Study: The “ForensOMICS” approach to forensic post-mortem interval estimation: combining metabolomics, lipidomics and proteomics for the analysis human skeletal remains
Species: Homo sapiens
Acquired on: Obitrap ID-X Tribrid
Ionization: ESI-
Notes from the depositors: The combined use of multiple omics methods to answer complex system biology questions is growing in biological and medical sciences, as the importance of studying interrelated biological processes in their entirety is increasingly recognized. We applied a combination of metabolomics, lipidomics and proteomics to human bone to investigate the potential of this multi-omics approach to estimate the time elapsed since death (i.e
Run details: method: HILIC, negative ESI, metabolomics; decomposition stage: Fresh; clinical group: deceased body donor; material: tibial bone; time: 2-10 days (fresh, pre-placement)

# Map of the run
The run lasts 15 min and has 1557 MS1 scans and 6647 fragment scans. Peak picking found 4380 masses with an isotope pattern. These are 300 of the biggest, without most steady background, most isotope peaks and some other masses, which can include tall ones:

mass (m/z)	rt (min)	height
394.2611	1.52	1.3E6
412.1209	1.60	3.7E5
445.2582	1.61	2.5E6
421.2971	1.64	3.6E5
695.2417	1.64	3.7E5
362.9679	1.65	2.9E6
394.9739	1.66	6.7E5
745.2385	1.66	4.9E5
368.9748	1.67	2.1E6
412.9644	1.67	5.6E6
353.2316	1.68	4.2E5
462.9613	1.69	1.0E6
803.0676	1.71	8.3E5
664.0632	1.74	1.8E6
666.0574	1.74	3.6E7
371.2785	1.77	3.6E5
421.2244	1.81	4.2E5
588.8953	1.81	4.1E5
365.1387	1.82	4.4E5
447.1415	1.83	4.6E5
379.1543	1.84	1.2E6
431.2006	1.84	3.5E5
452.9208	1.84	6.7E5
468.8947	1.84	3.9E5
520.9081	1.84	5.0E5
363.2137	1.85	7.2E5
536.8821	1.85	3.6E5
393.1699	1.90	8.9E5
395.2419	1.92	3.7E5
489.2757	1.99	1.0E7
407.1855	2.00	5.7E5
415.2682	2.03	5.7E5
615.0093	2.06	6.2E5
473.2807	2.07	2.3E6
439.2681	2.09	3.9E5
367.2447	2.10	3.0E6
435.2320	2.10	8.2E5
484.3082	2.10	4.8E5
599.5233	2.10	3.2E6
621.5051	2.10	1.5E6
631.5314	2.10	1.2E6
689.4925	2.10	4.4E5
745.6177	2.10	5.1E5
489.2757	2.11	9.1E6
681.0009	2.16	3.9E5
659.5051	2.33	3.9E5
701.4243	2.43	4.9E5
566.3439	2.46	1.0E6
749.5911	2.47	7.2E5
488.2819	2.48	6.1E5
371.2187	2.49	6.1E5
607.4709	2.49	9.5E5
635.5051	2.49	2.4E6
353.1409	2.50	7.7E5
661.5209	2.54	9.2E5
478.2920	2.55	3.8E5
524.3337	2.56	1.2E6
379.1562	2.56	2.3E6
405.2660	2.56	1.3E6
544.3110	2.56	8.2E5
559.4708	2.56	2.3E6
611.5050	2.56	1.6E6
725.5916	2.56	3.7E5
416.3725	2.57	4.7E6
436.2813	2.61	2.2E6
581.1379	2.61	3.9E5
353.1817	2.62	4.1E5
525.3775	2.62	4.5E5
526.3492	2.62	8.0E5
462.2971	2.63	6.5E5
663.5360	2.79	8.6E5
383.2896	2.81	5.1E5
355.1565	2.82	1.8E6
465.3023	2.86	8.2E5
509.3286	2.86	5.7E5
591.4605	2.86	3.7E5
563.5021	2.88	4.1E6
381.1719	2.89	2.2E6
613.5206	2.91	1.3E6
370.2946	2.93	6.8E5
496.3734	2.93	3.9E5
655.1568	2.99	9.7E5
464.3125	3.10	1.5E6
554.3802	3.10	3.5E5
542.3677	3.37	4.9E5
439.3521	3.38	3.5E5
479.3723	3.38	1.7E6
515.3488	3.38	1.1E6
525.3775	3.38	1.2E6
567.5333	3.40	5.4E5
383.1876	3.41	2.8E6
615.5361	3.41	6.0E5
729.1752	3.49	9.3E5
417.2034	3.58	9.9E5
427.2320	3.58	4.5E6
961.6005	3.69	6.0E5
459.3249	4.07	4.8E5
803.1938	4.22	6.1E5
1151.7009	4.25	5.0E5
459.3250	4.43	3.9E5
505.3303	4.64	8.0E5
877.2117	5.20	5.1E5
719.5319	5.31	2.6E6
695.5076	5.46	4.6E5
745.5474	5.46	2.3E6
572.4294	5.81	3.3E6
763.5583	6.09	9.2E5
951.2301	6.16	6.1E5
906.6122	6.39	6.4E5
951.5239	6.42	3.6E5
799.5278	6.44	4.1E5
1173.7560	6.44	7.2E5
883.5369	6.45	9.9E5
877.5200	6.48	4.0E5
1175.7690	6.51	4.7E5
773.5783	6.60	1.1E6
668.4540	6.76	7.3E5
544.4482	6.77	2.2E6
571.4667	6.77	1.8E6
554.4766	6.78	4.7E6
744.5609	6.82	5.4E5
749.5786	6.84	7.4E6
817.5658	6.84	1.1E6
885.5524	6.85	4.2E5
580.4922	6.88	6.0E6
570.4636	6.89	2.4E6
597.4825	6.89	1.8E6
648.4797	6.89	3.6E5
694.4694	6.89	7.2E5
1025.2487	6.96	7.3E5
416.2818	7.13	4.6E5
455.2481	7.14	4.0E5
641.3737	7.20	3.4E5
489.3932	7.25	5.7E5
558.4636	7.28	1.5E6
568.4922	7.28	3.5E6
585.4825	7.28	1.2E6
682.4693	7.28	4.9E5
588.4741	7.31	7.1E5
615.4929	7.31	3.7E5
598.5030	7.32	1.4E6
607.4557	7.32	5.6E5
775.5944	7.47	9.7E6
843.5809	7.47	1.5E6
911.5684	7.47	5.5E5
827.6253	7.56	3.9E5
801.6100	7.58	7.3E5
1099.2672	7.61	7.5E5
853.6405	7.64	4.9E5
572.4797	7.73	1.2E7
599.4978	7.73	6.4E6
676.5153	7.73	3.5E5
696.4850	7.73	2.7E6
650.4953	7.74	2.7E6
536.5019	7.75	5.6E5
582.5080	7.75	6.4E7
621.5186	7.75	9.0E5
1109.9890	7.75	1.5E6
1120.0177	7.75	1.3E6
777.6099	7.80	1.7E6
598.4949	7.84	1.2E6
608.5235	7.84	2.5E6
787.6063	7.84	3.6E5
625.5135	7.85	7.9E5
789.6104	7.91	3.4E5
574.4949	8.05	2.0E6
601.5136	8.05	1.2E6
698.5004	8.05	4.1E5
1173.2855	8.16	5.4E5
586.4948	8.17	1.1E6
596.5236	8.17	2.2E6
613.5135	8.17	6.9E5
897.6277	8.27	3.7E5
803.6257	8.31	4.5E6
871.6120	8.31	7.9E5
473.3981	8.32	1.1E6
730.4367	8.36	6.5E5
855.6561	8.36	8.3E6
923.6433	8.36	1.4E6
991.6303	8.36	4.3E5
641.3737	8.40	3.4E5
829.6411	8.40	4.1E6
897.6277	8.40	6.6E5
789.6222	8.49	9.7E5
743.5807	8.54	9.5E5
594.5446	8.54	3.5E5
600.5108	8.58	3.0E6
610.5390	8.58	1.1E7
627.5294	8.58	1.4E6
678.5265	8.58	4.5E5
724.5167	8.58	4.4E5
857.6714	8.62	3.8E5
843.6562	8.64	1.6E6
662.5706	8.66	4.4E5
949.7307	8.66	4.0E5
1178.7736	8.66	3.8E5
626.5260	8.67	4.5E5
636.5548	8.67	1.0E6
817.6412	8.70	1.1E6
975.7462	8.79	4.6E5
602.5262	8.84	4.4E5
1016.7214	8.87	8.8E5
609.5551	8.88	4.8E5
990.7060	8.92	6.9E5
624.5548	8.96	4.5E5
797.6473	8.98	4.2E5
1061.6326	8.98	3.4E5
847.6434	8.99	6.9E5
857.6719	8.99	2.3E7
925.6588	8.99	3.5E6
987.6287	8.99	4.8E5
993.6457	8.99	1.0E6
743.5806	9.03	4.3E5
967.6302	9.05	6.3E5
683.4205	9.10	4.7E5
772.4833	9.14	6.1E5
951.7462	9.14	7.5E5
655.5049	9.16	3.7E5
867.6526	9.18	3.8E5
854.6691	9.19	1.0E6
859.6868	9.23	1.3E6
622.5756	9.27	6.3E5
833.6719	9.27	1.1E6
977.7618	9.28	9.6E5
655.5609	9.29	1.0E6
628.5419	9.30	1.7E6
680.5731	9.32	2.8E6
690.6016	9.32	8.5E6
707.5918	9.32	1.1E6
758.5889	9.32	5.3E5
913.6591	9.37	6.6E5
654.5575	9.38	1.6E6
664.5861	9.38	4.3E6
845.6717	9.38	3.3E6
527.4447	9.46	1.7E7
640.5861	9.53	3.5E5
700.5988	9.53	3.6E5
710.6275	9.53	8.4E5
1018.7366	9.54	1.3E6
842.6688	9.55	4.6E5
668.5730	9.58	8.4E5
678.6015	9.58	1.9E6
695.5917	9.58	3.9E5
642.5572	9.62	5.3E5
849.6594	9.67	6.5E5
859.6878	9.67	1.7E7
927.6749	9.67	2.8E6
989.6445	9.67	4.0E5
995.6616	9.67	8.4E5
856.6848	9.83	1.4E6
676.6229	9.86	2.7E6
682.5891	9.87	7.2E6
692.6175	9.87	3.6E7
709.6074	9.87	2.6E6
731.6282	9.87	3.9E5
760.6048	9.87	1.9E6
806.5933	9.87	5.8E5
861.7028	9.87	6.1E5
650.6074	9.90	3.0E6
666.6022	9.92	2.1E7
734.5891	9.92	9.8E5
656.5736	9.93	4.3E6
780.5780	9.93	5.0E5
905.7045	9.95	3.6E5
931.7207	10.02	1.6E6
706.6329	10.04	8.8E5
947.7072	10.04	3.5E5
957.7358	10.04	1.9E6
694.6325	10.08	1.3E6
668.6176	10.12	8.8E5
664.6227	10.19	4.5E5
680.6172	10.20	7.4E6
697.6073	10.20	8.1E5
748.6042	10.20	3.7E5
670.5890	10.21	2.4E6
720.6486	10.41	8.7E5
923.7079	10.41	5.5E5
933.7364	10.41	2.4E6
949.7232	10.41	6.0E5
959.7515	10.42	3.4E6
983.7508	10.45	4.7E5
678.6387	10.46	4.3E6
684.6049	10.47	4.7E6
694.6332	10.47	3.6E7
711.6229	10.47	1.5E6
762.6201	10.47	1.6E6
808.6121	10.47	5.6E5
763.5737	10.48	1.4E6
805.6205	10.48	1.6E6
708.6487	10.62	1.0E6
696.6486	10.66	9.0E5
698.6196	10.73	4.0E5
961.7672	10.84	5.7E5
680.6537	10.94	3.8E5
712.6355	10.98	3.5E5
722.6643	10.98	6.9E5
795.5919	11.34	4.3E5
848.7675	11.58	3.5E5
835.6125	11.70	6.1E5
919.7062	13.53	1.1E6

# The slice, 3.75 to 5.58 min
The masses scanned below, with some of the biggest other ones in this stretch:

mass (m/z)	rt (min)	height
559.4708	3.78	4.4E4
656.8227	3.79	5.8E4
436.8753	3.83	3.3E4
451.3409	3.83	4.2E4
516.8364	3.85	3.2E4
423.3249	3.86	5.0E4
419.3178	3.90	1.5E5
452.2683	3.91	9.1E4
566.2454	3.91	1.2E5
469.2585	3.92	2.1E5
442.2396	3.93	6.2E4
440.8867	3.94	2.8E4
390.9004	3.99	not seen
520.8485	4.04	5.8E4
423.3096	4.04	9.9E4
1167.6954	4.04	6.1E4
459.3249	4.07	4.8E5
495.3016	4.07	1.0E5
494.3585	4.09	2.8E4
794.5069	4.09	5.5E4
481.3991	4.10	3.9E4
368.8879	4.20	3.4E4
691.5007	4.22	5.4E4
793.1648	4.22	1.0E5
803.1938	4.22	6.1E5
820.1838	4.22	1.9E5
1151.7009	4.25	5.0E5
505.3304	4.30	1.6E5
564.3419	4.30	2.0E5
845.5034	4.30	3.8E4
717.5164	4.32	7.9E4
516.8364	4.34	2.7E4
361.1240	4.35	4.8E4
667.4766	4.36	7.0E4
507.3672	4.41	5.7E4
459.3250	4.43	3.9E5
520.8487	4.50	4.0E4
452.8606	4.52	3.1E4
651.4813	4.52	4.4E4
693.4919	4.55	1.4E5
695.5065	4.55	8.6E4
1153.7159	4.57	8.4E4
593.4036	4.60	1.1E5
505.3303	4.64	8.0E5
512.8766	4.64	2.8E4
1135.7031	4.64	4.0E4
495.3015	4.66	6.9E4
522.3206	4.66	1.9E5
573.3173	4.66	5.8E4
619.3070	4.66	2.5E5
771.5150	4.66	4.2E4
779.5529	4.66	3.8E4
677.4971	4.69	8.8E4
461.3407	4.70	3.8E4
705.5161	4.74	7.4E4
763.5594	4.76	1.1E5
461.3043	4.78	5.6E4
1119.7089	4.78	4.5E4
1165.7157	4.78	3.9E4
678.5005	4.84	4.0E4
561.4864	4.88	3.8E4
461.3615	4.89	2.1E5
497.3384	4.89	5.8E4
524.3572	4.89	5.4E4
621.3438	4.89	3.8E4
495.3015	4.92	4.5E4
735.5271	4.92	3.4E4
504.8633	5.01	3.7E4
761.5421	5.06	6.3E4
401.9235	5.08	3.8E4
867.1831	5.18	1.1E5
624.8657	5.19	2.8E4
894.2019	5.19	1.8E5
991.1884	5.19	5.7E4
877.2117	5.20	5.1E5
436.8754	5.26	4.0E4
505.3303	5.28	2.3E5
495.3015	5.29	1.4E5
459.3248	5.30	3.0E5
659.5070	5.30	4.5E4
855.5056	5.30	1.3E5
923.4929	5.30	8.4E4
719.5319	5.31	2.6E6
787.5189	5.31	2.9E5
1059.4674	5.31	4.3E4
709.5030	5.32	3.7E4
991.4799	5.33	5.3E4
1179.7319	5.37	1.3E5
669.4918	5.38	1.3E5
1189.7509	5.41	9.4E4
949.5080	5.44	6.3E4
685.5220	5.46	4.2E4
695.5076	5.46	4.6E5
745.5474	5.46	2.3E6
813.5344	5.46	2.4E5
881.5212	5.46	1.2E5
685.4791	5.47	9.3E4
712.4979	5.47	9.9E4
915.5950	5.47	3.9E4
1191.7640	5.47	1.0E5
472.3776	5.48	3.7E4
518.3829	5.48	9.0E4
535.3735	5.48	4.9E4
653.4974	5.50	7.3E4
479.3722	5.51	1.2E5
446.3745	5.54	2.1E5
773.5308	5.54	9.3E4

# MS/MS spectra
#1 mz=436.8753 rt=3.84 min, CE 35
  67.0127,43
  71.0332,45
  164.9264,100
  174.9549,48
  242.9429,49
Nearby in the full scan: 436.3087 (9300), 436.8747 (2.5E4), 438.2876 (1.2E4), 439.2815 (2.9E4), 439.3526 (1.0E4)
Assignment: Likely inorganic or metal-containing ion.

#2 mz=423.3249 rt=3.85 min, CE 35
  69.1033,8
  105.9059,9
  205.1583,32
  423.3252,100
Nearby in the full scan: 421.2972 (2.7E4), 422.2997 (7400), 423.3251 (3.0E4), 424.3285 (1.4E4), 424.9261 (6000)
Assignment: Tentative composition C29H43O2-.
Possible structures for C29H44O2 [M-H]- (probability):
  CC(C)(C)c1cc(Cc2cc(C(C)(C)C)cc(C(C)(C)C)c2O)c(O)c(C(C)(C)C)c1 15%
  Antioxidant 702, CC(C)(C)c1cc(Cc2cc(C(C)(C)C)c(O)c(C(C)(C)C)c2)cc(C(C)(C)C)c1O 6%
  CCCCCCCc1cc(C)cc(Cc2cc(C)cc(CCCCCCC)c2O)c1O 4%
  CC(C)Cc1cc(Cc2cc(CC(C)C)cc(C(C)(C)C)c2O)c(O)c(C(C)(C)C)c1 4%
  other 71%
Annotated peaks:
  205.1583 C14H21O-
  423.3252 C29H43O2- (precursor)

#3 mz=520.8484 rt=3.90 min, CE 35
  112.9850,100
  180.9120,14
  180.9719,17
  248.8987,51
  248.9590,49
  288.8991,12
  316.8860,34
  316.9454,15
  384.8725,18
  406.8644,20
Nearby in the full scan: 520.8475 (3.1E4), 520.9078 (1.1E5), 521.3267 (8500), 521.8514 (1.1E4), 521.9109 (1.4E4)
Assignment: Likely inorganic or metal-containing ion. The spectrum may be mixed.

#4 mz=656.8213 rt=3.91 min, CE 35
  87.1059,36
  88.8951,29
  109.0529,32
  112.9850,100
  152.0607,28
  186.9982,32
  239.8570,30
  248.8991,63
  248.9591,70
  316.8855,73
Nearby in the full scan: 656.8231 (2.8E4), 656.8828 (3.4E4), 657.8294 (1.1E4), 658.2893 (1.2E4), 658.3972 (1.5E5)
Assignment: Likely inorganic or metal-containing ion. The spectrum may be mixed.

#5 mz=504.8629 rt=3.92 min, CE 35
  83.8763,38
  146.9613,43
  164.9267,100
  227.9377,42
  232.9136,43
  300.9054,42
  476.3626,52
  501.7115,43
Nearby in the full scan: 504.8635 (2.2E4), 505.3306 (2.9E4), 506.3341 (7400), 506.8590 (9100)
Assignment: Likely inorganic or metal-containing ion. The spectrum may be mixed.

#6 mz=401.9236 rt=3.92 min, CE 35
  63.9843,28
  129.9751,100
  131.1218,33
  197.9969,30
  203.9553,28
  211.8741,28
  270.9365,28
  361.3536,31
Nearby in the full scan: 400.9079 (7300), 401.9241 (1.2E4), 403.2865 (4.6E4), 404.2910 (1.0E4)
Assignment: Likely inorganic or metal-containing ion.

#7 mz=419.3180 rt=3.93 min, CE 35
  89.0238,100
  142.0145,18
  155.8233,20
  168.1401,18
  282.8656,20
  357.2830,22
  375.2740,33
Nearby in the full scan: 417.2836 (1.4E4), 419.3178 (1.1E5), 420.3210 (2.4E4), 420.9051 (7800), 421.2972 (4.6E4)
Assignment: Unknown.

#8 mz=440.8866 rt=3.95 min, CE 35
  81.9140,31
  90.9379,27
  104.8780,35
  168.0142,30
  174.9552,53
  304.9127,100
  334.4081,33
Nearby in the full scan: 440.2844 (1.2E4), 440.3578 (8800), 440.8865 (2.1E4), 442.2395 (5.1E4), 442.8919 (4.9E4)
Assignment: Likely inorganic or metal-containing ion. The spectrum may be mixed.

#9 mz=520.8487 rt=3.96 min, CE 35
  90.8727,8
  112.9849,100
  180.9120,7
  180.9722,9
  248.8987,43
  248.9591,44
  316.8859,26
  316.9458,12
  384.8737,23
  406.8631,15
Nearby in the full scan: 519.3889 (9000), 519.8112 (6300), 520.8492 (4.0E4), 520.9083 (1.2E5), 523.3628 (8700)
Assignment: Likely inorganic or metal-containing ion. The spectrum may be mixed.

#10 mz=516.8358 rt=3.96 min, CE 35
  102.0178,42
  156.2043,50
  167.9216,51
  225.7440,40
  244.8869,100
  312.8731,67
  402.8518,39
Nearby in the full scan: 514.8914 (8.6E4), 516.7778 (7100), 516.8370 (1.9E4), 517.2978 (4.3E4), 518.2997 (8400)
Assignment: Likely inorganic or metal-containing ion. The spectrum may be mixed.

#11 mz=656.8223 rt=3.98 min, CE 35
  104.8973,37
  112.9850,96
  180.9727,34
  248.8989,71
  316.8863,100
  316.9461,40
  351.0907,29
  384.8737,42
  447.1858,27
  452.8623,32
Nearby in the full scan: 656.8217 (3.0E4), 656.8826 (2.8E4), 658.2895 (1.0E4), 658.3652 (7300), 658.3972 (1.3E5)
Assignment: Likely inorganic or metal-containing ion.

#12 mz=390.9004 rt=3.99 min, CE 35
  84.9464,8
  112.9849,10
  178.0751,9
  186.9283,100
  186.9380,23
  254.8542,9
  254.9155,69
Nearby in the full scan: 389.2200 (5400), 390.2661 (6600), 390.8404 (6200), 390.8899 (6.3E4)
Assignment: Likely inorganic or metal-containing ion.

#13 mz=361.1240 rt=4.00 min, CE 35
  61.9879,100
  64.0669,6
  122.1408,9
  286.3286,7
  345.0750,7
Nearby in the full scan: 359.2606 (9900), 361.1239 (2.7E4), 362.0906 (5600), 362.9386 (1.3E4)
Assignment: Tentative formulas, best first: C14H21N2O9- 0.10.

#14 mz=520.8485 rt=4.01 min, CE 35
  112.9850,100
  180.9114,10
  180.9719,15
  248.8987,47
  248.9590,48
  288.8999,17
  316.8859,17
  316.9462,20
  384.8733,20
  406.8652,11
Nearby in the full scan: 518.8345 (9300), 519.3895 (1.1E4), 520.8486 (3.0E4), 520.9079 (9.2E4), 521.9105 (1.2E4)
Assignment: Likely inorganic or metal-containing ion. The spectrum may be mixed.

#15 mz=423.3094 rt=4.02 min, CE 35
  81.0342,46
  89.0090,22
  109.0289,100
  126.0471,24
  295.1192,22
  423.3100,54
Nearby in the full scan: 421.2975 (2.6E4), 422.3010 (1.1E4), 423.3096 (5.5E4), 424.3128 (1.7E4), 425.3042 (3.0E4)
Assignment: Tentative composition C25H43O5-. A better scan would help confirm this.
Annotated peaks:
  81.0342 C5H5O-
  109.0289 C6H5O2-
  423.3100 C25H43O5- (precursor)

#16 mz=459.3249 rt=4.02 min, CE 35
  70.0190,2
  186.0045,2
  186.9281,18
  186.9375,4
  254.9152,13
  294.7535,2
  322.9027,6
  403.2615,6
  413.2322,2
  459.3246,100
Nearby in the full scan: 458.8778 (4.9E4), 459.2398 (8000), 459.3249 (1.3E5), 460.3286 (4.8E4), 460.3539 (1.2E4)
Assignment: Ion formula C32H43O2-; adduct and structure open. Another ion of the same compound would help confirm this.

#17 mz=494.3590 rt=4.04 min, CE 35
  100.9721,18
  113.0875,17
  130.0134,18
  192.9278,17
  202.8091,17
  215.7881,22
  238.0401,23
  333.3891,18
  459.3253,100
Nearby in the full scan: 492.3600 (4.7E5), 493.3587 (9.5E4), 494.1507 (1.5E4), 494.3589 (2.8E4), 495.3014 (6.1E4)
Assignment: Tentative formulas, best first: C25H53NO6P- 0.37; C27H48N3O5- 0.09.

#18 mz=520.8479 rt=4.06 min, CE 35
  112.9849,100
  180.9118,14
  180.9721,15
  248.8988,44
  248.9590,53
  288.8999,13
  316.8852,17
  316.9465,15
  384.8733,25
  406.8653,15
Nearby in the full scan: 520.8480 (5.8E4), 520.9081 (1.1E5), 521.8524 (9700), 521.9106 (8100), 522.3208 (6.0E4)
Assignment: Likely inorganic or metal-containing ion. The spectrum may be mixed.

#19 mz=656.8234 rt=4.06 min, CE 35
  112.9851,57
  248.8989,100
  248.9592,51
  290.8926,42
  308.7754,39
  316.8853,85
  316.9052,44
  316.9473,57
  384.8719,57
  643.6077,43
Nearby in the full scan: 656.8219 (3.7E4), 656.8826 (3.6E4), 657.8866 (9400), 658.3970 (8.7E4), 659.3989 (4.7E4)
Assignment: Likely inorganic or metal-containing ion.

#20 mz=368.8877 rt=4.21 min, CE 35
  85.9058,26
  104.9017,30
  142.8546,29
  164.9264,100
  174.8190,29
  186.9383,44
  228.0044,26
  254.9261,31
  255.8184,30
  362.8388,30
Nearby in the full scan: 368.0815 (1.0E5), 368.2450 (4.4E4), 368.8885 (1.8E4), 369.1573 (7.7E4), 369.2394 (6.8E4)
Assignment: Likely inorganic or metal-containing ion. The spectrum may be mixed.

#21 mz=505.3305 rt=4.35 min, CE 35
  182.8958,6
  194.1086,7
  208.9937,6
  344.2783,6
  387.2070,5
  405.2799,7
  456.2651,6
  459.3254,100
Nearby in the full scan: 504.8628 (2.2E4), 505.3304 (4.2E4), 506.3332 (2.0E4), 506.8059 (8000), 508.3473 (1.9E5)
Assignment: Ion formula C33H45O4-; adduct and structure open. A better scan would help confirm this.
Annotated peaks:
  405.2799 C28H37O2-
  459.3254 C32H43O2-

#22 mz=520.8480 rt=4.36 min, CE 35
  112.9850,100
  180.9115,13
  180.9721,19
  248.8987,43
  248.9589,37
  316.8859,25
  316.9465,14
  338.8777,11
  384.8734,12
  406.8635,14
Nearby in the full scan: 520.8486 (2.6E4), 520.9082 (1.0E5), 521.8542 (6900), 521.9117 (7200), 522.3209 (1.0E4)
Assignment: Likely inorganic or metal-containing ion. The spectrum may be mixed.

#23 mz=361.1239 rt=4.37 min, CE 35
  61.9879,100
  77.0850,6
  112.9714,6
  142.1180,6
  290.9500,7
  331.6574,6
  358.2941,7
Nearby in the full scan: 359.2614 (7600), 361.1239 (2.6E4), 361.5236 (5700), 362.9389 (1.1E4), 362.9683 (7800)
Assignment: Tentative formulas, best first: C18H21N2O4S- 0.13.

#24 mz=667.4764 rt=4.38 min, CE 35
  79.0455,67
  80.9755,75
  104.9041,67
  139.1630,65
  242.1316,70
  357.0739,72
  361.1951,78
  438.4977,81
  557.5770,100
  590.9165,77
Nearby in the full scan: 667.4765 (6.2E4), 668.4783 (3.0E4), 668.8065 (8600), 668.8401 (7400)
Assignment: Tentative composition C38H67O9-. Another ion of the same compound would help confirm this. Much of the strong signal is not assigned to this ion.

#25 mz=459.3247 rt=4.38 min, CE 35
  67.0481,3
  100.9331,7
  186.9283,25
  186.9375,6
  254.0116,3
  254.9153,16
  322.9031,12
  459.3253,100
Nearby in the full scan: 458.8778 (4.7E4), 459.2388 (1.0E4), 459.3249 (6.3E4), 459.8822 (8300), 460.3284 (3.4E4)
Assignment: Tentative composition C32H43O2-. Another ion of the same compound would help confirm this. The spectrum may be mixed.

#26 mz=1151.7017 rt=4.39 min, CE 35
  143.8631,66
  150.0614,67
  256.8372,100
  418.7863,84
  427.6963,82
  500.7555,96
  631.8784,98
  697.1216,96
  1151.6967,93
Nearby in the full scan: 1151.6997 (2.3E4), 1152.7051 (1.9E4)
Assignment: Tentative composition C57H103N2O21-. A better scan would help confirm this. Much of the strong signal is not assigned to this ion.

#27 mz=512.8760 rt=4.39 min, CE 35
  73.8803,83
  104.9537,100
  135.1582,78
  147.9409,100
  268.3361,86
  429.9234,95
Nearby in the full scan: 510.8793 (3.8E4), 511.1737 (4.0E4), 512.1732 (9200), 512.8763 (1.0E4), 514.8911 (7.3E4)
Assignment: Likely inorganic or metal-containing ion.

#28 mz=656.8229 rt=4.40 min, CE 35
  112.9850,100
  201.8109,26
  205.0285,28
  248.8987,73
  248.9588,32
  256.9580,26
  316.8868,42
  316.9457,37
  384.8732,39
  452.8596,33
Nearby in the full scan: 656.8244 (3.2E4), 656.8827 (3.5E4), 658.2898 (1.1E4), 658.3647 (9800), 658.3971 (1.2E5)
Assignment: Likely inorganic or metal-containing ion. The spectrum may be mixed.

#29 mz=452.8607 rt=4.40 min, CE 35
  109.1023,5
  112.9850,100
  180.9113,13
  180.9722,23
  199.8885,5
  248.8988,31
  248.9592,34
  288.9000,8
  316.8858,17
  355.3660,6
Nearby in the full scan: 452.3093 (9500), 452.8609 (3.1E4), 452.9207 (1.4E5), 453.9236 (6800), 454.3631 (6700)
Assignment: Likely inorganic or metal-containing ion. The spectrum may be mixed.

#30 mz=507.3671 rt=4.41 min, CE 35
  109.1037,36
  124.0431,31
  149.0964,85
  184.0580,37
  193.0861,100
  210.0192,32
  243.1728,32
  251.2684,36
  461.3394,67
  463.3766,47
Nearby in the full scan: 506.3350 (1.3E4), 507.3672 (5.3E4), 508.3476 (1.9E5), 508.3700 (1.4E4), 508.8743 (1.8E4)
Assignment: Ion formula C30H51O6-; adduct and structure open. A better scan would help confirm this.

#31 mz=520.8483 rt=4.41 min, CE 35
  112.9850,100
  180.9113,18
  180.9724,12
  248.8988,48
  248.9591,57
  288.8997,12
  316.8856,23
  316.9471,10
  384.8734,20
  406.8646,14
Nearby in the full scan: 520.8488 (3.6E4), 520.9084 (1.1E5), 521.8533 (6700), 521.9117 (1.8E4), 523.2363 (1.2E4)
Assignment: Likely inorganic or metal-containing ion. The spectrum may be mixed.

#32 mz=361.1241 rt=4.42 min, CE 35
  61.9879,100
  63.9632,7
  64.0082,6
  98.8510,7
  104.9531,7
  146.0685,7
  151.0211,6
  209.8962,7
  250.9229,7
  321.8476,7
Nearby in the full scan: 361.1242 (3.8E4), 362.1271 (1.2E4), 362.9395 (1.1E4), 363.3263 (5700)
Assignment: Tentative formulas, best first: C18H21N2O4S- 0.09.

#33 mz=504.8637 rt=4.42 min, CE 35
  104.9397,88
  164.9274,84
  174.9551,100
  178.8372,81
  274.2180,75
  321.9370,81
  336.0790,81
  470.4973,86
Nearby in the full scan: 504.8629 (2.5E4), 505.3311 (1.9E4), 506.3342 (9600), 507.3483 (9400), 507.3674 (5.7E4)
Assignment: Likely inorganic or metal-containing ion.

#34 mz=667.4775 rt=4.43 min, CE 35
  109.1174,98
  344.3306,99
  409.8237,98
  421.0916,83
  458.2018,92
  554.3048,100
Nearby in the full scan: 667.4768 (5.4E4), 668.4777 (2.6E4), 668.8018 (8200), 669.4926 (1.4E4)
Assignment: Tentative composition C38H67O9-. Another ion of the same compound would help confirm this. Much of the strong signal is not assigned to this ion.

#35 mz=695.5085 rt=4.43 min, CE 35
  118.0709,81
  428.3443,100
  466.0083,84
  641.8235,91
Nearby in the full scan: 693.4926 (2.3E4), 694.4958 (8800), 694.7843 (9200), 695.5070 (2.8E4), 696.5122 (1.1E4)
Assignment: Tentative composition C38H70F3O7-. Another ion of the same compound would help confirm this. Much of the strong signal is not assigned to this ion.

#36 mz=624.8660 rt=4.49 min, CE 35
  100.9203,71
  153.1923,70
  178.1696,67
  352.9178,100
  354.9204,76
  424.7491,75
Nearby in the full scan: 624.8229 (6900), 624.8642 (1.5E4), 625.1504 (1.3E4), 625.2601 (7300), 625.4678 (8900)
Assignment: Likely inorganic or metal-containing ion. The spectrum may be mixed.

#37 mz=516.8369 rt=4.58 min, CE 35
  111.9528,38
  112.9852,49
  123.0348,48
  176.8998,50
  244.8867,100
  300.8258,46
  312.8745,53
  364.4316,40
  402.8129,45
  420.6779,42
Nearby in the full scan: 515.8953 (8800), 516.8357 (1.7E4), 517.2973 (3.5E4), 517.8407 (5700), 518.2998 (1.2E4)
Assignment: Likely inorganic or metal-containing ion. The spectrum may be mixed.

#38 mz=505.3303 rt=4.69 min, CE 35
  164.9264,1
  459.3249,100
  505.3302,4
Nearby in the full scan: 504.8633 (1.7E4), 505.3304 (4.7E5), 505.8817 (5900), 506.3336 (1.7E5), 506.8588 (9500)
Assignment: Ion formula C33H45O4-; adduct and structure open.
Annotated peaks:
  459.3249 C32H43O2-
  505.3302 C33H45O4- (precursor)

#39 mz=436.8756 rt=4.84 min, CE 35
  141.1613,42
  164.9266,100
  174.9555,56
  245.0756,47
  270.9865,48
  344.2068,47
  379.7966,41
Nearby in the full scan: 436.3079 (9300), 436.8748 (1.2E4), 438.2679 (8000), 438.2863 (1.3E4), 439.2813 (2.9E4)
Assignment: Likely inorganic or metal-containing ion.

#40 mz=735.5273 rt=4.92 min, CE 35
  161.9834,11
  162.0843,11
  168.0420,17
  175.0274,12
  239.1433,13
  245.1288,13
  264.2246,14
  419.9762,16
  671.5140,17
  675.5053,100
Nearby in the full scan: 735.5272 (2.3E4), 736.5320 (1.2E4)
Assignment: Precursor loses C2H4O2 to 675.5053, CH2O2 + H2O to 671.5140.

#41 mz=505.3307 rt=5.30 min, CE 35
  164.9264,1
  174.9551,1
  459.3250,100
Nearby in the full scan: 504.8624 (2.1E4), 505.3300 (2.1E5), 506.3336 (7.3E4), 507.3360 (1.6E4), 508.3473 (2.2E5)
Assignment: Ion formula C33H45O4-; adduct and structure open.
Annotated peaks:
  459.3250 C32H43O2-

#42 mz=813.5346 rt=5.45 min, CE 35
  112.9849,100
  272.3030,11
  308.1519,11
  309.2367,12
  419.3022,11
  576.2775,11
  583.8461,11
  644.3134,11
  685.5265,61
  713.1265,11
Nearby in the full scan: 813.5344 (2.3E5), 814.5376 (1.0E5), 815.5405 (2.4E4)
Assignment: Ion formula C41H79N2NaO10P-; adduct and structure open. Another ion of the same compound would help confirm this.
Annotated peaks:
  112.9849 C2H2NaO4-

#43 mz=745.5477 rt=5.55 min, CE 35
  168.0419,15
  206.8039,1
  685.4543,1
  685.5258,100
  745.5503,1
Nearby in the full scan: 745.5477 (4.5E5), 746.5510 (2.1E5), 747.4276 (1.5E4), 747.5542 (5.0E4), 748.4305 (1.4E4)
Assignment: Lipid SM 34:2;O2 (C39H77N2O6P, [M+HCOO]-); chains and positions are not fixed.
Annotated peaks:
  168.0419 C4H11NO4P-
  685.5258 C38H74N2O6P-
  745.5503 C40H78N2O8P- (precursor)

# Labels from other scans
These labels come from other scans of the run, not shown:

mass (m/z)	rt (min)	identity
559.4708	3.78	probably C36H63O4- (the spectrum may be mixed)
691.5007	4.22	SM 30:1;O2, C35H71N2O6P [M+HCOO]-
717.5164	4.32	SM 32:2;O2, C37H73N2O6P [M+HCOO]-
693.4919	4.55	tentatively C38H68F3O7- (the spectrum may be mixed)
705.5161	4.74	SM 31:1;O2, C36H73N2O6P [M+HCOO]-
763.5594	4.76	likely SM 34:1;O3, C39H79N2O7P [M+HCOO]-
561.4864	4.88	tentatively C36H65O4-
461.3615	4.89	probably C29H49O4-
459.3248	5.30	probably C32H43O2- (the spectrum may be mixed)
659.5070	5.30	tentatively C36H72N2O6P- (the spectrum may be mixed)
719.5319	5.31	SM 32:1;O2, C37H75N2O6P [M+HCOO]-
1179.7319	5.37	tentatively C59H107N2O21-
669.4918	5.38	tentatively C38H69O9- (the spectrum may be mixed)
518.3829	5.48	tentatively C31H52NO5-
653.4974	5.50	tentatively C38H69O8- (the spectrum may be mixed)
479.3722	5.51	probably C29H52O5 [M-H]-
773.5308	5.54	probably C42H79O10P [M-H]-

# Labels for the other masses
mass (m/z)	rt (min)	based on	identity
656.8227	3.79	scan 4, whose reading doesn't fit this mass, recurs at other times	unlabelled (perhaps background, or a peak's tail)
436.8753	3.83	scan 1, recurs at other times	probably an inorganic or metal-containing ion (perhaps background, or a peak's tail)
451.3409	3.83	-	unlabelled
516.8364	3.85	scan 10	probably an inorganic or metal-containing ion
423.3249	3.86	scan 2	tentatively C29H43O2-
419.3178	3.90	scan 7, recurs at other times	unlabelled (perhaps background, or a peak's tail)
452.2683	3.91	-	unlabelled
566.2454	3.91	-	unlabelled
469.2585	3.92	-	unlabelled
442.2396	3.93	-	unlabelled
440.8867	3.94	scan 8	probably an inorganic or metal-containing ion
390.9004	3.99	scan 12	probably an inorganic or metal-containing ion (not in the survey scan, so doubtful)
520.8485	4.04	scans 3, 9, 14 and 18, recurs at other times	probably an inorganic or metal-containing ion (perhaps background, or a peak's tail)
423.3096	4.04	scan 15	tentatively C25H43O5-
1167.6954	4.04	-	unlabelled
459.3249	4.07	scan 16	probably C32H43O2-
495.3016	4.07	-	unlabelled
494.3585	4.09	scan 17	unlabelled
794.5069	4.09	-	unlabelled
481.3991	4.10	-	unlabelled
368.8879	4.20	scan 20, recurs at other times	probably an inorganic or metal-containing ion (perhaps background, or a peak's tail)
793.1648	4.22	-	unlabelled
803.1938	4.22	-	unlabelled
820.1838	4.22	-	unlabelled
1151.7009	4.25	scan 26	tentatively C57H103N2O21- (the spectrum may be mixed)
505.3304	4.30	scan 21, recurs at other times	probably C33H45O4- (perhaps background, or a peak's tail)
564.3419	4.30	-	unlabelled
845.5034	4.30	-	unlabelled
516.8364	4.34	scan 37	probably an inorganic or metal-containing ion
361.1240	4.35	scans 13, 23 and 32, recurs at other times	unlabelled (perhaps background, or a peak's tail)
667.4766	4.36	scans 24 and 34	tentatively C38H67O9- (the spectrum may be mixed)
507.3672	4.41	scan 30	probably C30H51O6-
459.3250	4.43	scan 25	tentatively C32H43O2- (the spectrum may be mixed)
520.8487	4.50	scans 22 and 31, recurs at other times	probably an inorganic or metal-containing ion (perhaps background, or a peak's tail)
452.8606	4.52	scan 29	probably an inorganic or metal-containing ion
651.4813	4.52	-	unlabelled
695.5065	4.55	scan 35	tentatively C38H70F3O7- (the spectrum may be mixed)
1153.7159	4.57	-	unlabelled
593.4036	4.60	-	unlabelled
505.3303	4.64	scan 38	C33H45O4-, which with 522.3206 and 573.3173 fits [M+HCOO]- of C32H44O2
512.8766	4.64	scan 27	probably an inorganic or metal-containing ion
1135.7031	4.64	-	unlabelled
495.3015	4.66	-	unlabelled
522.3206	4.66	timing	probably [M+NO3]- of the molecule that gives 505.3303 (C32H44O2)
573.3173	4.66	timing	probably [M+HCOO+HCOONa]- of the molecule that gives 505.3303 (C32H44O2)
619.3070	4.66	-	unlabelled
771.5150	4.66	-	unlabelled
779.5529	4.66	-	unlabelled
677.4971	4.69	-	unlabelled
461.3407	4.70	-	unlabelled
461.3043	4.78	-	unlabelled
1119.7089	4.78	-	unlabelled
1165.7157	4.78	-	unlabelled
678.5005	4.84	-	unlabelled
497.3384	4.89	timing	probably [M+Cl]- of the molecule that gives 461.3615 (C29H50O4)
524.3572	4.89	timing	probably [M+NO3]- of the molecule that gives 461.3615 (C29H50O4)
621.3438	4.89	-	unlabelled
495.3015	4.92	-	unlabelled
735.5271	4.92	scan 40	unlabelled
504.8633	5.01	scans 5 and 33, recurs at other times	probably an inorganic or metal-containing ion (perhaps background, or a peak's tail)
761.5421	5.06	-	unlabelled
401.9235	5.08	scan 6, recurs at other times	probably an inorganic or metal-containing ion (perhaps background, or a peak's tail)
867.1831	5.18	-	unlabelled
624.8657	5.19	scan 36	probably an inorganic or metal-containing ion
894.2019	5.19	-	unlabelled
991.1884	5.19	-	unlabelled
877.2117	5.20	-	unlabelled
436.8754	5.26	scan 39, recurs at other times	probably an inorganic or metal-containing ion (perhaps background, or a peak's tail)
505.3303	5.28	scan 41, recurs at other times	C33H45O4- (perhaps background, or a peak's tail)
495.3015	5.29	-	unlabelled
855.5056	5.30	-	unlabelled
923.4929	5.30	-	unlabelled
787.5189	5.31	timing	probably [M+HCOO+HCOONa]- of the molecule that gives 719.5319 (SM 32:1;O2)
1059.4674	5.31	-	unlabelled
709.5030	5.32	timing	probably [M+Cl]- of the molecule that gives 719.5319 (SM 32:1;O2)
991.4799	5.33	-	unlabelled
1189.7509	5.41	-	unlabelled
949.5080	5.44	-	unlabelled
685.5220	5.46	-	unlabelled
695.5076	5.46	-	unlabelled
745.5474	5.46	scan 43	SM 34:2;O2, C39H77N2O6P [M+HCOO]-
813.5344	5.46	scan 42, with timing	probably [M+HCOO+HCOONa]- of the molecule that gives 745.5474 (SM 34:2;O2)
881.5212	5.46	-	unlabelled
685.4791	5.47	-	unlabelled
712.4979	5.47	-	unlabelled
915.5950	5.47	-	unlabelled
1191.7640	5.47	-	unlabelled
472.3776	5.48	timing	probably [M-H]- of the molecule that gives 518.3829 (tentatively C30H51NO3)
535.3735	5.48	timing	probably [M+NO3]- of the molecule that gives 518.3829 (tentatively C30H51NO3)
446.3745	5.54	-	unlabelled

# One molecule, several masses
- At 4.64 min, 3 masses probably come from one molecule, C32H44O2: 505.3303 [M+HCOO]-, 522.3206 [M+NO3]- and 573.3173 [M+HCOO+HCOONa]-.
- At 4.89 min, 3 masses probably come from one molecule, C29H50O4: 461.3615 [M-H]-, 497.3384 [M+Cl]- and 524.3572 [M+NO3]-.
- At 5.31 min, 3 masses probably come from one molecule, SM 32:1;O2 (C37H75N2O6P): 719.5319 [M+HCOO]-, 709.5030 [M+Cl]- and 787.5189 [M+HCOO+HCOONa]-.
- At 5.46 min, 2 masses probably come from one molecule, SM 34:2;O2 (C39H77N2O6P): 745.5474 [M+HCOO]- and 813.5344 [M+HCOO+HCOONa]-.
- At 5.48 min, 3 masses probably come from one molecule, C30H51NO3: 518.3829 [M+HCOO]-, 472.3776 [M-H]- and 535.3735 [M+NO3]-.